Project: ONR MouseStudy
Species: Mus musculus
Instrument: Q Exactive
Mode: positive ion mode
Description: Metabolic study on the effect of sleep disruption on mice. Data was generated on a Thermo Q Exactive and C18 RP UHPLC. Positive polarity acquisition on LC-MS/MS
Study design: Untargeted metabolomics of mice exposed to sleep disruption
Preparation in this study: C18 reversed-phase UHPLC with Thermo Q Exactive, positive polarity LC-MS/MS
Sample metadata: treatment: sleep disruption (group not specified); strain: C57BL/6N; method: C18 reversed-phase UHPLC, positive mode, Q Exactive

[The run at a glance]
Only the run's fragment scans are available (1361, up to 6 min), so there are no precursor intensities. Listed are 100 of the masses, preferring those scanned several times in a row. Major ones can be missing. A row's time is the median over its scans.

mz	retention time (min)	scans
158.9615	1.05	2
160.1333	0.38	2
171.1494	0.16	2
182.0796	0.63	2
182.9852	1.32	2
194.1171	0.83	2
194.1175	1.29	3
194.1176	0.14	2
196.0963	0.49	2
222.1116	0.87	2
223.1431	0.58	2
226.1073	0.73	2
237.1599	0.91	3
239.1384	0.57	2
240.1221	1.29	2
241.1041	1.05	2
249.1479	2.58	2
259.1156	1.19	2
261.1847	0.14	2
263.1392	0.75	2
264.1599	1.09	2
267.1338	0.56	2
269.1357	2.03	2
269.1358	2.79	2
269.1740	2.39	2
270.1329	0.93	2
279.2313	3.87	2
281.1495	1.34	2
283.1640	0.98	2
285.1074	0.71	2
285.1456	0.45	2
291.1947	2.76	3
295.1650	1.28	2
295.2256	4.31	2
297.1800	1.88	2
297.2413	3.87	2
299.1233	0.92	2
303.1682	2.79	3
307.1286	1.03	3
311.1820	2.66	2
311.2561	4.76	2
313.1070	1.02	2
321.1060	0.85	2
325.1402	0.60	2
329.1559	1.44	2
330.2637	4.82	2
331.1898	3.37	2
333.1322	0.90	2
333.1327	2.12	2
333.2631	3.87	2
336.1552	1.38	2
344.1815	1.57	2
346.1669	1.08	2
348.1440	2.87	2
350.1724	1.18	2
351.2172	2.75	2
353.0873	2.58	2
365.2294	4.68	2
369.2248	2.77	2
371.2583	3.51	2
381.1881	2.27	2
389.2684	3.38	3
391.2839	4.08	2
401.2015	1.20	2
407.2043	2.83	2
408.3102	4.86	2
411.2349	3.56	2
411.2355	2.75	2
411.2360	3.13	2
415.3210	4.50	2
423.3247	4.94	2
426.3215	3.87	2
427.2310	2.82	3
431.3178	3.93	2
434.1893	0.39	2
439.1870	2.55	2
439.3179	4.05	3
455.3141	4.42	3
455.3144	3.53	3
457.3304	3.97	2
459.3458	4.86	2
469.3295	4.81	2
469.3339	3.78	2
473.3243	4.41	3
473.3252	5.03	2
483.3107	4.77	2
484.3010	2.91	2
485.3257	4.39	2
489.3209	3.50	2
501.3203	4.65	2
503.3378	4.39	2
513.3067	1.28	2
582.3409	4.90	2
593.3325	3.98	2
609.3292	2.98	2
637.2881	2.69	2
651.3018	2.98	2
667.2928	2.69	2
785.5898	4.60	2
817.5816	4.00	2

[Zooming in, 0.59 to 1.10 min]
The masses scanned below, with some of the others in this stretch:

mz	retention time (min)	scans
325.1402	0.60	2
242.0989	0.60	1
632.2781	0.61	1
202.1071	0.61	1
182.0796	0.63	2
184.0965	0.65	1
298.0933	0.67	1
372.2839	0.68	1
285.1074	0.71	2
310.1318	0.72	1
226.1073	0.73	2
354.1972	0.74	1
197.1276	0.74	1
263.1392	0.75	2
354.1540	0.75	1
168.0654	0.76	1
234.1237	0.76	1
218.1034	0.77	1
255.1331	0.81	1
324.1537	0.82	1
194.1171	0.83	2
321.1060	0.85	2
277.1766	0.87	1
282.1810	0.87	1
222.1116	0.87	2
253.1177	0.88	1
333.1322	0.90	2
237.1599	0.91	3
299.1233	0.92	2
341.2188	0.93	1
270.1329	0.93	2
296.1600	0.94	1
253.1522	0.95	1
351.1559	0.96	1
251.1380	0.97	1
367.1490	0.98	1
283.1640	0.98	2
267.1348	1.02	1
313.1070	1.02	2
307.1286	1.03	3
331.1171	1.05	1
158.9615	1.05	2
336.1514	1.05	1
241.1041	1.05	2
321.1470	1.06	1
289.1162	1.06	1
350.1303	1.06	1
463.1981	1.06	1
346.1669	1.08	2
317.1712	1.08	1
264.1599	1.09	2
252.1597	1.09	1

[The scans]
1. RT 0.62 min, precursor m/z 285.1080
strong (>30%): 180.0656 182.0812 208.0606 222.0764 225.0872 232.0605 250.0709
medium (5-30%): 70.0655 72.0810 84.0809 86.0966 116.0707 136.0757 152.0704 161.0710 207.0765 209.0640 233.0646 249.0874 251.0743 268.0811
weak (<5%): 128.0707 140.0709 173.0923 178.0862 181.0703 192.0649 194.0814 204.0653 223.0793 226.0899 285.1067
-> Ion formula C12H17N2O6+; adduct and structure open. Confidence 0.99.
Fragment ions: 70.0655 C4H8N+; 72.0810 C4H10N+; 84.0809 C5H10N+; 86.0966 C5H12N+; 116.0707 C5H10NO2+; 128.0707 C6H10NO2+; 136.0757 C8H10NO+; 140.0709 C7H10NO2+; 152.0704 C8H10NO2+; 161.0710 C9H9N2O+; 173.0923 C7H13N2O3+; 178.0862 C10H12NO2+; 180.0656 C9H10NO3+; 182.0812 C9H12NO3+; 192.0649 C10H10NO3+ (loss of C2H7NO3); 194.0814 C10H12NO3+ (loss of C2H5NO3); 204.0653 C11H10NO3+; 207.0765 C10H11N2O3+ (loss of C2H6O3); 208.0606 C10H10NO4+ (loss of C2H7NO2); 222.0764 C11H12NO4+ (loss of CH5NO2); 225.0872 C10H13N2O4+ (loss of C2H4O2); 232.0605 C12H10NO4+ (loss of 2 H2O + NH3); 249.0874 C12H13N2O4+ (loss of 2 H2O); 250.0709 C12H12NO5+ (loss of H2O + NH3); 268.0811 C12H14NO6+ (loss of NH3); 285.1067 precursor

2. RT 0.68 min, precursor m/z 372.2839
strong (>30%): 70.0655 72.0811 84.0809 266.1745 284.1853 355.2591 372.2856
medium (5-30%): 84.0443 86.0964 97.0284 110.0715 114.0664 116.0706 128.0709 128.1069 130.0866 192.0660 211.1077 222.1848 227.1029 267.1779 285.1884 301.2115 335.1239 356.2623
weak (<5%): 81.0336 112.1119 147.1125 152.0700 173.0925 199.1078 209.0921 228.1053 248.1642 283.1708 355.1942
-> Tentative composition C19H38N3O4+. Confidence 0.70.
Fragment ions: 70.0655 C4H8N+; 72.0811 C4H10N+; 81.0336 C5H5O+; 84.0443 C4H6NO+; 84.0809 C5H10N+; 86.0964 C5H12N+; 97.0284 C5H5O2+; 110.0715 C5H8N3+; 112.1119 C7H14N+; 114.0664 C4H8N3O+; 116.0706 C5H10NO2+; 128.0709 C6H10NO2+; 128.1069 C7H14NO+; 130.0866 C6H12NO2+; 147.1125 C6H15N2O2+; 152.0700 C8H10NO2+; 173.0925 C7H13N2O3+; 192.0660 C10H10NO3+; 199.1078 C9H15N2O3+; 222.1848 C14H24NO+; 284.1853 C15H26NO4+ (loss of C4H12N2); 301.2115 C15H29N2O4+ (loss of C4H9N); 355.2591 C19H35N2O4+ (loss of NH3); 372.2856 precursor

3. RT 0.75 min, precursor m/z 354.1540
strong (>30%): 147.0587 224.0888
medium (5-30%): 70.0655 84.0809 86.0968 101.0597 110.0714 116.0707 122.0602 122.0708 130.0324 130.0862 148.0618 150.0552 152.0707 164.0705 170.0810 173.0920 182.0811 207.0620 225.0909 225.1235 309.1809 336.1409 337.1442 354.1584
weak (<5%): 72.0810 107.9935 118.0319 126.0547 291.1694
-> C17H24NO7+; most likely C17H23NO7 as [M+H]+. No structure assigned. This scan alone may not settle the call. Confidence 0.88.
Fragment ions: 70.0655 C4H8N+; 72.0810 C4H10N+; 84.0809 C5H10N+; 86.0968 C5H12N+; 101.0597 C5H9O2+; 107.9935 CH2NO5+; 116.0707 C5H10NO2+; 122.0602 C7H8NO+; 126.0547 C6H8NO2+; 130.0862 C6H12NO2+; 150.0552 C8H8NO2+; 152.0707 C8H10NO2+; 164.0705 C9H10NO2+; 170.0810 C8H12NO3+; 182.0811 C9H12NO3+; 354.1584 precursor

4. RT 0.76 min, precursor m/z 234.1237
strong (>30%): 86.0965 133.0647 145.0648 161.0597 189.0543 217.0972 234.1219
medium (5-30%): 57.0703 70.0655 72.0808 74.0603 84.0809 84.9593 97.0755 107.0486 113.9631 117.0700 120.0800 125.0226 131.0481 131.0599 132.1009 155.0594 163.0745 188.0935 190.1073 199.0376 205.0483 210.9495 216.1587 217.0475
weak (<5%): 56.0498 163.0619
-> Ion formula C12H16N3O2+; adduct and structure open. Confidence 0.98.
Fragment ions: 56.0498 C3H6N+; 57.0703 C4H9+; 70.0655 C4H8N+; 72.0808 C4H10N+; 74.0603 C3H8NO+; 84.0809 C5H10N+; 86.0965 C5H12N+; 97.0755 C5H9N2+; 107.0486 C7H7O+; 117.0700 C9H9+; 120.0800 C8H10N+; 131.0599 C8H7N2+; 133.0647 C9H9O+; 145.0648 C10H9O+ (loss of C2H7N3O); 155.0594 C10H7N2+; 161.0597 C10H9O2+ (loss of C2H7N3); 163.0745 C10H11O2+ (loss of C2H5N3); 188.0935 C11H12N2O+•; 217.0972 C12H13N2O2+ (loss of NH3); 234.1219 precursor

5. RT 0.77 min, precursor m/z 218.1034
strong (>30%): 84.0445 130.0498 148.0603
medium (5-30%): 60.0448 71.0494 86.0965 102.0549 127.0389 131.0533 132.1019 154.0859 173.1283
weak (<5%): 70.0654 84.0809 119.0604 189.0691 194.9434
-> [M+H]+ of C9H15NO5; best candidate, uncertain: 2-(butanoylamino)pentanedioic acid, CCCC(=O)NC(CCC(=O)O)C(=O)O. Confidence 0.66. Likely class: Carboxylic acids and derivatives.
Fragment ions: 60.0448 C2H6NO+; 70.0654 C4H8N+; 71.0494 C4H7O+; 84.0445 C4H6NO+; 84.0809 C5H10N+; 86.0965 C5H12N+; 102.0549 C4H8NO2+; 127.0389 C6H7O3+ (loss of C3H9NO2); 130.0498 C5H8NO3+ (loss of C4H8O2); 132.1019 C6H14NO2+ (loss of C3H2O3); 148.0603 C5H10NO4+ (loss of C4H6O); 154.0859 C8H12NO2+ (loss of CH2O2 + H2O)
Ranked candidates for C9H15NO5 [M+H]+: 2-(butanoylamino)pentanedioic acid, CCCC(=O)NC(CCC(=O)O)C(=O)O: 66%; other: 34%

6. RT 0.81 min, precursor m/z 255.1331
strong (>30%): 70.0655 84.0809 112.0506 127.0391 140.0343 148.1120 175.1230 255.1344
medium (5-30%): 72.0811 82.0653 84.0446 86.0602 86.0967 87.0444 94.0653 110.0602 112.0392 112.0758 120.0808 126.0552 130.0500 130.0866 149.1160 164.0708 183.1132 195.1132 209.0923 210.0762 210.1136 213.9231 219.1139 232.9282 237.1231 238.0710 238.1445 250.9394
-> Tentative composition C12H19N2O4+. This ion alone may not settle the call. Confidence 0.86.
Fragment ions: 70.0655 C4H8N+; 72.0811 C4H10N+; 82.0653 C5H8N+; 84.0446 C4H6NO+; 84.0809 C5H10N+; 86.0602 C4H8NO+; 86.0967 C5H12N+; 87.0444 C4H7O2+; 94.0653 C6H8N+; 110.0602 C6H8NO+; 112.0392 C5H6NO2+; 112.0758 C6H10NO+; 120.0808 C8H10N+; 126.0552 C6H8NO2+; 127.0391 C6H7O3+; 130.0500 C5H8NO3+; 130.0866 C6H12NO2+; 140.0343 C6H6NO3+; 148.1120 C10H14N+; 164.0708 C9H10NO2+ (loss of C3H9NO2); 175.1230 C11H15N2+ (loss of CH4O4); 183.1132 C9H15N2O2+ (loss of C3H4O2); 195.1132 C10H15N2O2+ (loss of C2H4O2); 209.0923 C10H13N2O3+ (loss of C2H6O); 210.0762 C10H12NO4+ (loss of C2H7N); 210.1136 C11H16NO3+ (loss of CH3NO); 219.1139 C12H15N2O2+ (loss of 2 H2O); 237.1231 C12H17N2O3+ (loss of H2O); 255.1344 precursor

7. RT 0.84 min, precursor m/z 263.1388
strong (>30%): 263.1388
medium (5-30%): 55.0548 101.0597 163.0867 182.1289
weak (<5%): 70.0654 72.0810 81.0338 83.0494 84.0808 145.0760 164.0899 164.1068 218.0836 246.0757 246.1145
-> Tentative composition C14H19N2O3+. This ion alone may not settle the call. Confidence 0.50.
Fragment ions: 55.0548 C4H7+; 70.0654 C4H8N+; 72.0810 C4H10N+; 81.0338 C5H5O+; 83.0494 C5H7O+; 84.0808 C5H10N+; 101.0597 C5H9O2+; 145.0760 C9H9N2+; 163.0867 C9H11N2O+; 164.1068 C10H14NO+ (loss of C4H5NO2); 263.1388 precursor

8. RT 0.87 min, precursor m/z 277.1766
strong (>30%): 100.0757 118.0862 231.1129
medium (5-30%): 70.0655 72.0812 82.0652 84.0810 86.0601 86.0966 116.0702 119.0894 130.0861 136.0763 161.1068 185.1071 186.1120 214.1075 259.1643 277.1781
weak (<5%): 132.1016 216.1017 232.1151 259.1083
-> C12H25N2O5+; most likely C12H24N2O5 as [M+H]+. No structure assigned. Confidence 0.91. Likely class: Carboxylic acids and derivatives.
Fragment ions: 70.0655 C4H8N+; 72.0812 C4H10N+; 82.0652 C5H8N+; 84.0810 C5H10N+; 86.0601 C4H8NO+; 86.0966 C5H12N+; 100.0757 C5H10NO+; 116.0702 C5H10NO2+; 118.0862 C5H12NO2+; 130.0861 C6H12NO2+; 132.1016 C6H14NO2+; 136.0763 C8H10NO+; 161.1068 C10H13N2+; 186.1120 C9H16NO3+ (loss of C3H9NO2); 214.1075 C10H16NO4+; 259.1643 C12H23N2O4+ (loss of H2O); 277.1781 precursor

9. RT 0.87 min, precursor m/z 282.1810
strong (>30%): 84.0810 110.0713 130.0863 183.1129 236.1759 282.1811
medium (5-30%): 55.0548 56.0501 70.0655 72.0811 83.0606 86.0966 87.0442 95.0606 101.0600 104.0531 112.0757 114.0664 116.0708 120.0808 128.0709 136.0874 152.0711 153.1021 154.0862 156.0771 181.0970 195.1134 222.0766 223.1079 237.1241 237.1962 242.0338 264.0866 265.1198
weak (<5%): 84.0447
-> C14H24N3O3+; most likely C14H23N3O3 as [M+H]+. No structure assigned. Confidence 0.85. Likely class: Carboxylic acids and derivatives.
Fragment ions: 55.0548 C4H7+; 56.0501 C3H6N+; 70.0655 C4H8N+; 72.0811 C4H10N+; 83.0606 C4H7N2+; 84.0447 C4H6NO+; 84.0810 C5H10N+; 86.0966 C5H12N+; 87.0442 C4H7O2+; 95.0606 C5H7N2+; 101.0600 C5H9O2+; 110.0713 C5H8N3+; 114.0664 C4H8N3O+; 116.0708 C5H10NO2+; 120.0808 C8H10N+; 128.0709 C6H10NO2+; 130.0863 C6H12NO2+; 136.0874 C7H10N3+; 152.0711 C8H10NO2+; 153.1021 C8H13N2O+; 154.0862 C8H12NO2+; 156.0771 C6H10N3O2+; 181.0970 C9H13N2O2+; 183.1129 C9H15N2O2+ (loss of C5H9NO); 195.1134 C10H15N2O2+ (loss of C4H9NO); 223.1079 C11H15N2O3+ (loss of C3H9N); 236.1759 C13H22N3O+ (loss of CH2O2); 237.1241 C12H17N2O3+ (loss of C2H7N); 282.1811 precursor
Ranked candidates for C14H23N3O3 [M+H]+: His-C8:0, CCCCCCCC(=O)NC(Cc1ncc[nH]1)C(=O)O: 15%; 3-(1H-imidazol-5-yl)-2-(octanoylamino)propanoic acid, CCCCCCCC(=O)NC(Cc1cnc[nH]1)C(=O)O: 5%; other: 80%

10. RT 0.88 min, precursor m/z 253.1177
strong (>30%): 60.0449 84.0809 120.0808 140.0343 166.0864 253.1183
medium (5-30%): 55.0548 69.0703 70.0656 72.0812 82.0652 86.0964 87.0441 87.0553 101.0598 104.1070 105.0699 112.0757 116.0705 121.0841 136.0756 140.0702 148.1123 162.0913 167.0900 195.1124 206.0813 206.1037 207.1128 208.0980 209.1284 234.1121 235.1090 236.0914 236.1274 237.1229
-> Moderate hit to Ser-phe, NC(CO)C(=O)NC(Cc1ccccc1)C(=O)O; C12H16N2O4 as [M+H]+. The formula is firmer than the structure. Belongs to Organic acids and derivatives / Carboxylic acids and derivatives.
Fragment ions: 60.0449 C2H6NO+; 69.0703 C5H9+; 70.0656 C4H8N+; 72.0812 C4H10N+; 84.0809 C5H10N+; 86.0964 C5H12N+; 87.0553 C3H7N2O+; 105.0699 C8H9+; 120.0808 C8H10N+; 136.0756 C8H10NO+; 140.0702 C7H10NO2+; 162.0913 C10H12NO+ (loss of C2H5NO3); 166.0864 C9H12NO2+ (loss of C3H5NO2); 195.1124 C10H15N2O2+ (loss of C2H2O2); 207.1128 C11H15N2O2+ (loss of CH2O2); 235.1090 C12H15N2O3+ (loss of H2O); 253.1183 precursor

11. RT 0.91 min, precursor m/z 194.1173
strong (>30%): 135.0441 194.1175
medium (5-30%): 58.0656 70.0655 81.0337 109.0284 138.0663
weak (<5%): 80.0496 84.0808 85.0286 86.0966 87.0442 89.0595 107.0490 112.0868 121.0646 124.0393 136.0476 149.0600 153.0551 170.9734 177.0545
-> Ion formula C11H16NO2+; adduct and structure open. Confidence 1.00.
Fragment ions: 58.0656 C3H8N+; 70.0655 C4H8N+; 80.0496 C5H6N+; 81.0337 C5H5O+; 84.0808 C5H10N+; 85.0286 C4H5O2+; 86.0966 C5H12N+; 87.0442 C4H7O2+; 107.0490 C7H7O+ (loss of C4H9NO); 109.0284 C6H5O2+ (loss of C5H11N); 121.0646 C8H9O+ (loss of C3H7NO); 124.0393 C6H6NO2+ (loss of C5H10); 135.0441 C8H7O2+ (loss of C3H9N); 149.0600 C9H9O2+ (loss of C2H7N); 194.1175 precursor

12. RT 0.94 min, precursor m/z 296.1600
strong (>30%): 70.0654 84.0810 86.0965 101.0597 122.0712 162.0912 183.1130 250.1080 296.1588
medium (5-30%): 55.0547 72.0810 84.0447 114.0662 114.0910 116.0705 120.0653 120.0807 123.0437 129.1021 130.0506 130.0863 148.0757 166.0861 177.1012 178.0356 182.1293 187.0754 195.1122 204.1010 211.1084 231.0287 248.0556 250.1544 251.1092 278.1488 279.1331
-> C14H22N3O4+; most likely C14H21N3O4 as [M+H]+. No structure assigned. Confidence 0.74.
Fragment ions: 55.0547 C4H7+; 70.0654 C4H8N+; 72.0810 C4H10N+; 84.0447 C4H6NO+; 84.0810 C5H10N+; 86.0965 C5H12N+; 101.0597 C5H9O2+; 114.0662 C4H8N3O+; 114.0910 C6H12NO+; 116.0705 C5H10NO2+; 120.0653 C4H10NO3+; 120.0807 C8H10N+; 122.0712 C6H8N3+; 123.0437 C7H7O2+; 129.1021 C6H13N2O+; 130.0506 C5H8NO3+; 130.0863 C6H12NO2+; 148.0757 C9H10NO+; 162.0912 C10H12NO+; 166.0861 C9H12NO2+; 177.1012 C10H13N2O+; 182.1293 C9H16N3O+; 183.1130 C9H15N2O2+; 187.0754 C12H11O2+; 195.1122 C10H15N2O2+; 204.1010 C12H14NO2+ (loss of C2H8N2O2); 211.1084 C10H15N2O3+ (loss of C4H7NO); 250.1080 C13H16NO4+ (loss of CH6N2); 250.1544 C13H20N3O2+ (loss of CH2O2); 278.1488 C14H20N3O3+ (loss of H2O); 279.1331 C14H19N2O4+ (loss of NH3); 296.1588 precursor

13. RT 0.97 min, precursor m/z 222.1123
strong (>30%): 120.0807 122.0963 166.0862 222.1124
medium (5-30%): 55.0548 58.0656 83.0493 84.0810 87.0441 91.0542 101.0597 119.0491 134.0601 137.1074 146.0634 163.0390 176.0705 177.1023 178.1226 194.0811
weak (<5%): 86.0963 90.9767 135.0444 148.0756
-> C12H15NO3, [M+H]+: CCC(=O)NC(Cc1ccccc1)C(=O)O or an isomer (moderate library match).
Fragment ions: 58.0656 C3H8N+; 84.0810 C5H10N+; 86.0963 C5H12N+; 87.0441 C4H7O2+; 91.0542 C7H7+; 119.0491 C8H7O+; 120.0807 C8H10N+; 134.0601 C8H8NO+ (loss of C4H8O2); 135.0444 C8H7O2+ (loss of C4H9NO); 148.0756 C9H10NO+ (loss of C3H6O2); 163.0390 C9H7O3+ (loss of C3H9N); 166.0862 C9H12NO2+ (loss of C3H4O); 176.0705 C10H10NO2+ (loss of C2H6O); 178.1226 C11H16NO+ (loss of CO2); 194.0811 C10H12NO3+ (loss of C2H4); 222.1124 precursor

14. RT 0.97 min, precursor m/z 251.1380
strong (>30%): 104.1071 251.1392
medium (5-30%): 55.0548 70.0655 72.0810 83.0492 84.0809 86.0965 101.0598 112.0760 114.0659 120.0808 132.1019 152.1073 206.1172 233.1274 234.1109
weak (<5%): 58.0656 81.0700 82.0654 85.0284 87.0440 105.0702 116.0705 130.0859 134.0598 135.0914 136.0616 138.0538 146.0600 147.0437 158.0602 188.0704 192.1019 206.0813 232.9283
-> Level 4: C13H19N2O3+.
Fragment ions: 55.0548 C4H7+; 58.0656 C3H8N+; 70.0655 C4H8N+; 72.0810 C4H10N+; 81.0700 C6H9+; 82.0654 C5H8N+; 83.0492 C5H7O+; 84.0809 C5H10N+; 85.0284 C4H5O2+; 86.0965 C5H12N+; 87.0440 C4H7O2+; 101.0598 C5H9O2+; 104.1071 C5H14NO+; 105.0702 C8H9+; 112.0760 C6H10NO+; 116.0705 C5H10NO2+; 120.0808 C8H10N+; 130.0859 C6H12NO2+; 132.1019 C6H14NO2+; 134.0598 C8H8NO+; 135.0914 C8H11N2+; 146.0600 C9H8NO+; 147.0437 C9H7O2+; 152.1073 C9H14NO+ (loss of C4H5NO2); 158.0602 C10H8NO+; 188.0704 C11H10NO2+; 192.1019 C11H14NO2+ (loss of C2H5NO); 206.0813 C11H12NO3+ (loss of C2H7N); 206.1172 C12H16NO2+ (loss of CH3NO); 233.1274 C13H17N2O2+ (loss of H2O); 234.1109 C13H16NO3+ (loss of NH3); 251.1392 precursor

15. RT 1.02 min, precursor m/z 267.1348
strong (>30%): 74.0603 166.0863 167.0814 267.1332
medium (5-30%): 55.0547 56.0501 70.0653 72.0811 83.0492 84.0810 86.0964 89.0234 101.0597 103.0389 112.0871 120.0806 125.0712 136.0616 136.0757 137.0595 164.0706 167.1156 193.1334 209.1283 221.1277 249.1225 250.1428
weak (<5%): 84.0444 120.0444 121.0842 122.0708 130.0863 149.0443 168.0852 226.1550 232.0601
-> Tentatively H-Thr-Phe-OH, CC(O)C(N)C(=O)NC(Cc1ccccc1)C(=O)O or a related isomer (C13H18N2O4, [M+H]+). Confidence 0.63. Likely class: Carboxylic acids and derivatives.
Fragment ions: 55.0547 C4H7+; 56.0501 C3H6N+; 70.0653 C4H8N+; 72.0811 C4H10N+; 74.0603 C3H8NO+; 83.0492 C5H7O+; 84.0444 C4H6NO+; 84.0810 C5H10N+; 86.0964 C5H12N+; 89.0234 C3H5O3+; 101.0597 C5H9O2+; 103.0389 C4H7O3+; 120.0444 C7H6NO+; 120.0806 C8H10N+; 125.0712 C6H9N2O+; 130.0863 C6H12NO2+; 136.0757 C8H10NO+; 137.0595 C8H9O2+; 164.0706 C9H10NO2+; 166.0863 C9H12NO2+; 167.0814 C8H11N2O2+; 193.1334 C11H17N2O+ (loss of C2H2O3); 209.1283 C11H17N2O2+ (loss of C2H2O2); 221.1277 C12H17N2O2+ (loss of CH2O2); 249.1225 C13H17N2O3+ (loss of H2O); 267.1332 precursor

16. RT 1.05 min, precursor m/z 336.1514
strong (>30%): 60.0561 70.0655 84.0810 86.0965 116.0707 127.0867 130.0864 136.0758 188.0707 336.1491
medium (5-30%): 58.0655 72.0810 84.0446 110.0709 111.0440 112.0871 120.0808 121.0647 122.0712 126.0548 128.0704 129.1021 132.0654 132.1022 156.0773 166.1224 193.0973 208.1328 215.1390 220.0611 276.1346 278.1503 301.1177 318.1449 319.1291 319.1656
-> Tentative formulas, best first: C17H20F2N3O2+, score 0.27. Small ions: 132.0654 C5H10NO3+, 120.0808 C8H10N+, 116.0707 C5H10NO2+, 110.0709 C5H8N3+, 86.0965 C5H12N+, 84.0810 C5H10N+, 84.0446 C4H6NO+, 72.0810 C4H10N+, 70.0655 C4H8N+, 58.0655 C3H8N+. Possible markers: 86.0965 (leucine or isoleucine immonium), 84.0810 (lysine or pipecolate immonium), 70.0655 (proline immonium).

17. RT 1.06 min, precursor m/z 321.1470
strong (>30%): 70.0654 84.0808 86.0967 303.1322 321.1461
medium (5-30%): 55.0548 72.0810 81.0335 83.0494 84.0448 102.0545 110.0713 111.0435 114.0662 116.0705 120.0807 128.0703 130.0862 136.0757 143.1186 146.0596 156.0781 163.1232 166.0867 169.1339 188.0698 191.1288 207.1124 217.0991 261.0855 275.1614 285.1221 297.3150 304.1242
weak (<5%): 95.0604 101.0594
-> Small ions: 143.1186 C7H15N2O+, 120.0807 C8H10N+, 116.0705 C5H10NO2+, 102.0545 C4H8NO2+, 95.0604 C5H7N2+, 86.0967 C5H12N+, 84.0808 C5H10N+, 84.0448 C4H6NO+, 72.0810 C4H10N+, 70.0654 C4H8N+, 55.0548 C4H7+. Possible markers: 86.0967 (leucine or isoleucine immonium), 84.0808 (lysine or pipecolate immonium), 70.0654 (proline immonium).

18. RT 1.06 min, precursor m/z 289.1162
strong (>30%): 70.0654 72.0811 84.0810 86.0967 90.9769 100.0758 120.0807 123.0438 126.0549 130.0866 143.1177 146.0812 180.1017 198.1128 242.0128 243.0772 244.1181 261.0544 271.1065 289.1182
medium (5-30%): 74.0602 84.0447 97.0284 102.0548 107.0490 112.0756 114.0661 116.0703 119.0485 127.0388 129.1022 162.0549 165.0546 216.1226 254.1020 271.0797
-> Appears at about the same time as scan 15, and the two masses fit one molecule, C13H18N2O4, as [M+H]+ there and [M+Na]+ here. Without that clue: Mass differences fit H2O to 271.1065. Small ions: 146.0812 C6H12NO3+, 130.0866 C6H12NO2+, 120.0807 C8H10N+, 116.0703 C5H10NO2+, 102.0548 C4H8NO2+, 86.0967 C5H12N+, 84.0810 C5H10N+, 84.0447 C4H6NO+, 74.0602 C3H8NO+, 72.0811 C4H10N+, 70.0654 C4H8N+. Possible markers: 120.0807 (phenylalanine immonium), 86.0967 (leucine or isoleucine immonium), 84.0810 (lysine or pipecolate immonium).

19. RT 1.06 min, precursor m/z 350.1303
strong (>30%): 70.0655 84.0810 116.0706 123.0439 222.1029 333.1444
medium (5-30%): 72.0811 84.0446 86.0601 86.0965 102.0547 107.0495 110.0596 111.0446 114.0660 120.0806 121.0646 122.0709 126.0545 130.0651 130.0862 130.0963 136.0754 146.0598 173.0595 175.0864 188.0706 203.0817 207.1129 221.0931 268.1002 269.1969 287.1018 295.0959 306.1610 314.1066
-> Small ions: 130.0651 C9H8N+, 120.0806 C8H10N+, 116.0706 C5H10NO2+, 111.0446 C6H7O2+, 107.0495 C7H7O+, 102.0547 C4H8NO2+, 86.0965 C5H12N+, 86.0601 C4H8NO+, 84.0810 C5H10N+, 84.0446 C4H6NO+, 72.0811 C4H10N+, 70.0655 C4H8N+. Possible markers: 86.0965 (leucine or isoleucine immonium), 84.0810 (lysine or pipecolate immonium), 70.0655 (proline immonium).

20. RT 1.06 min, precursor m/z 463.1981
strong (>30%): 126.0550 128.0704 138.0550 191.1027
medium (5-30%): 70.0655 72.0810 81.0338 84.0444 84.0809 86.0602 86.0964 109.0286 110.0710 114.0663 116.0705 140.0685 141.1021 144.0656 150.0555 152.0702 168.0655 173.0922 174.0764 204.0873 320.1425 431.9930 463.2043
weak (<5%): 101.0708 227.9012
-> Small ions: 144.0656 C6H10NO3+, 116.0705 C5H10NO2+, 86.0964 C5H12N+, 86.0602 C4H8NO+, 84.0809 C5H10N+, 84.0444 C4H6NO+, 81.0338 C5H5O+, 72.0810 C4H10N+, 70.0655 C4H8N+. Possible markers: 84.0809 (lysine or pipecolate immonium), 70.0655 (proline immonium).

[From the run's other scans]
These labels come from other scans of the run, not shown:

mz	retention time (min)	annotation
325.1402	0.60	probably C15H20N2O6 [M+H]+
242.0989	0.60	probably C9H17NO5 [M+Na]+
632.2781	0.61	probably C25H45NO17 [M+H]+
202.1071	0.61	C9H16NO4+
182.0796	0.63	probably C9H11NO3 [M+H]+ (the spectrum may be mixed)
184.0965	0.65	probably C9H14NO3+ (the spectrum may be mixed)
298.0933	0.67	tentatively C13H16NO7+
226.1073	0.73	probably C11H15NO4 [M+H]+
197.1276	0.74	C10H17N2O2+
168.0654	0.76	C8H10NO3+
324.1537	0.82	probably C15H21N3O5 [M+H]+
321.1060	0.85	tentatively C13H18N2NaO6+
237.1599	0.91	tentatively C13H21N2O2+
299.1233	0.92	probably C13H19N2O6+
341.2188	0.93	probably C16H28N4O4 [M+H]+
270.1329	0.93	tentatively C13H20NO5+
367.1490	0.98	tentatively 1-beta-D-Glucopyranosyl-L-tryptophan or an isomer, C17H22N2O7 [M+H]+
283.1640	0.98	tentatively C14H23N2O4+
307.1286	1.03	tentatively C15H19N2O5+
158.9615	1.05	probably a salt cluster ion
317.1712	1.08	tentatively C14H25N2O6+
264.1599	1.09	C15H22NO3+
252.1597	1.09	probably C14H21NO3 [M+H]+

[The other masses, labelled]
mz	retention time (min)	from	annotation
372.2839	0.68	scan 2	tentatively C19H38N3O4+
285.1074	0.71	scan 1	C12H17N2O6+
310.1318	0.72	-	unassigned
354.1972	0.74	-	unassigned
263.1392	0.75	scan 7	tentatively C14H19N2O3+
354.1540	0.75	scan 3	probably C17H23NO7 [M+H]+
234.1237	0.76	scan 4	C12H16N3O2+
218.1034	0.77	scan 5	tentatively 2-(butanoylamino)pentanedioic acid, C9H15NO5 [M+H]+
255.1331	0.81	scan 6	tentatively C12H19N2O4+
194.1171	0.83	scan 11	C11H16NO2+
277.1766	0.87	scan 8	probably C12H24N2O5 [M+H]+
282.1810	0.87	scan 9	probably C14H23N3O3 [M+H]+
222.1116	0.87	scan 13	tentatively CCC(=O)NC(Cc1ccccc1)C(=O)O or an isomer, C12H15NO3 [M+H]+
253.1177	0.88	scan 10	tentatively Ser-phe or an isomer, C12H16N2O4 [M+H]+
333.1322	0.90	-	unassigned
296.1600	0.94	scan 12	probably C14H21N3O4 [M+H]+
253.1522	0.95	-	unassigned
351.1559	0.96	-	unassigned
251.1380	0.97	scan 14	C13H19N2O3+
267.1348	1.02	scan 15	tentatively H-Thr-Phe-OH or an isomer, C13H18N2O4 [M+H]+
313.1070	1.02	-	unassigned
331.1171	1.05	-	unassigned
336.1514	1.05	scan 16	unassigned
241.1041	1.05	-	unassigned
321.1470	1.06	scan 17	unassigned
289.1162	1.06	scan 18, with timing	probably [M+Na]+ of the molecule that gives 267.1348 (tentatively H-Thr-Phe-OH or an isomer)
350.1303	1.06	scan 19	unassigned
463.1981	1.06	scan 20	unassigned
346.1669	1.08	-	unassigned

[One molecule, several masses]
- At 1.02 min, 2 masses probably come from one molecule, tentatively H-Thr-Phe-OH or an isomer (C13H18N2O4): 267.1348 [M+H]+ and 289.1162 [M+Na]+.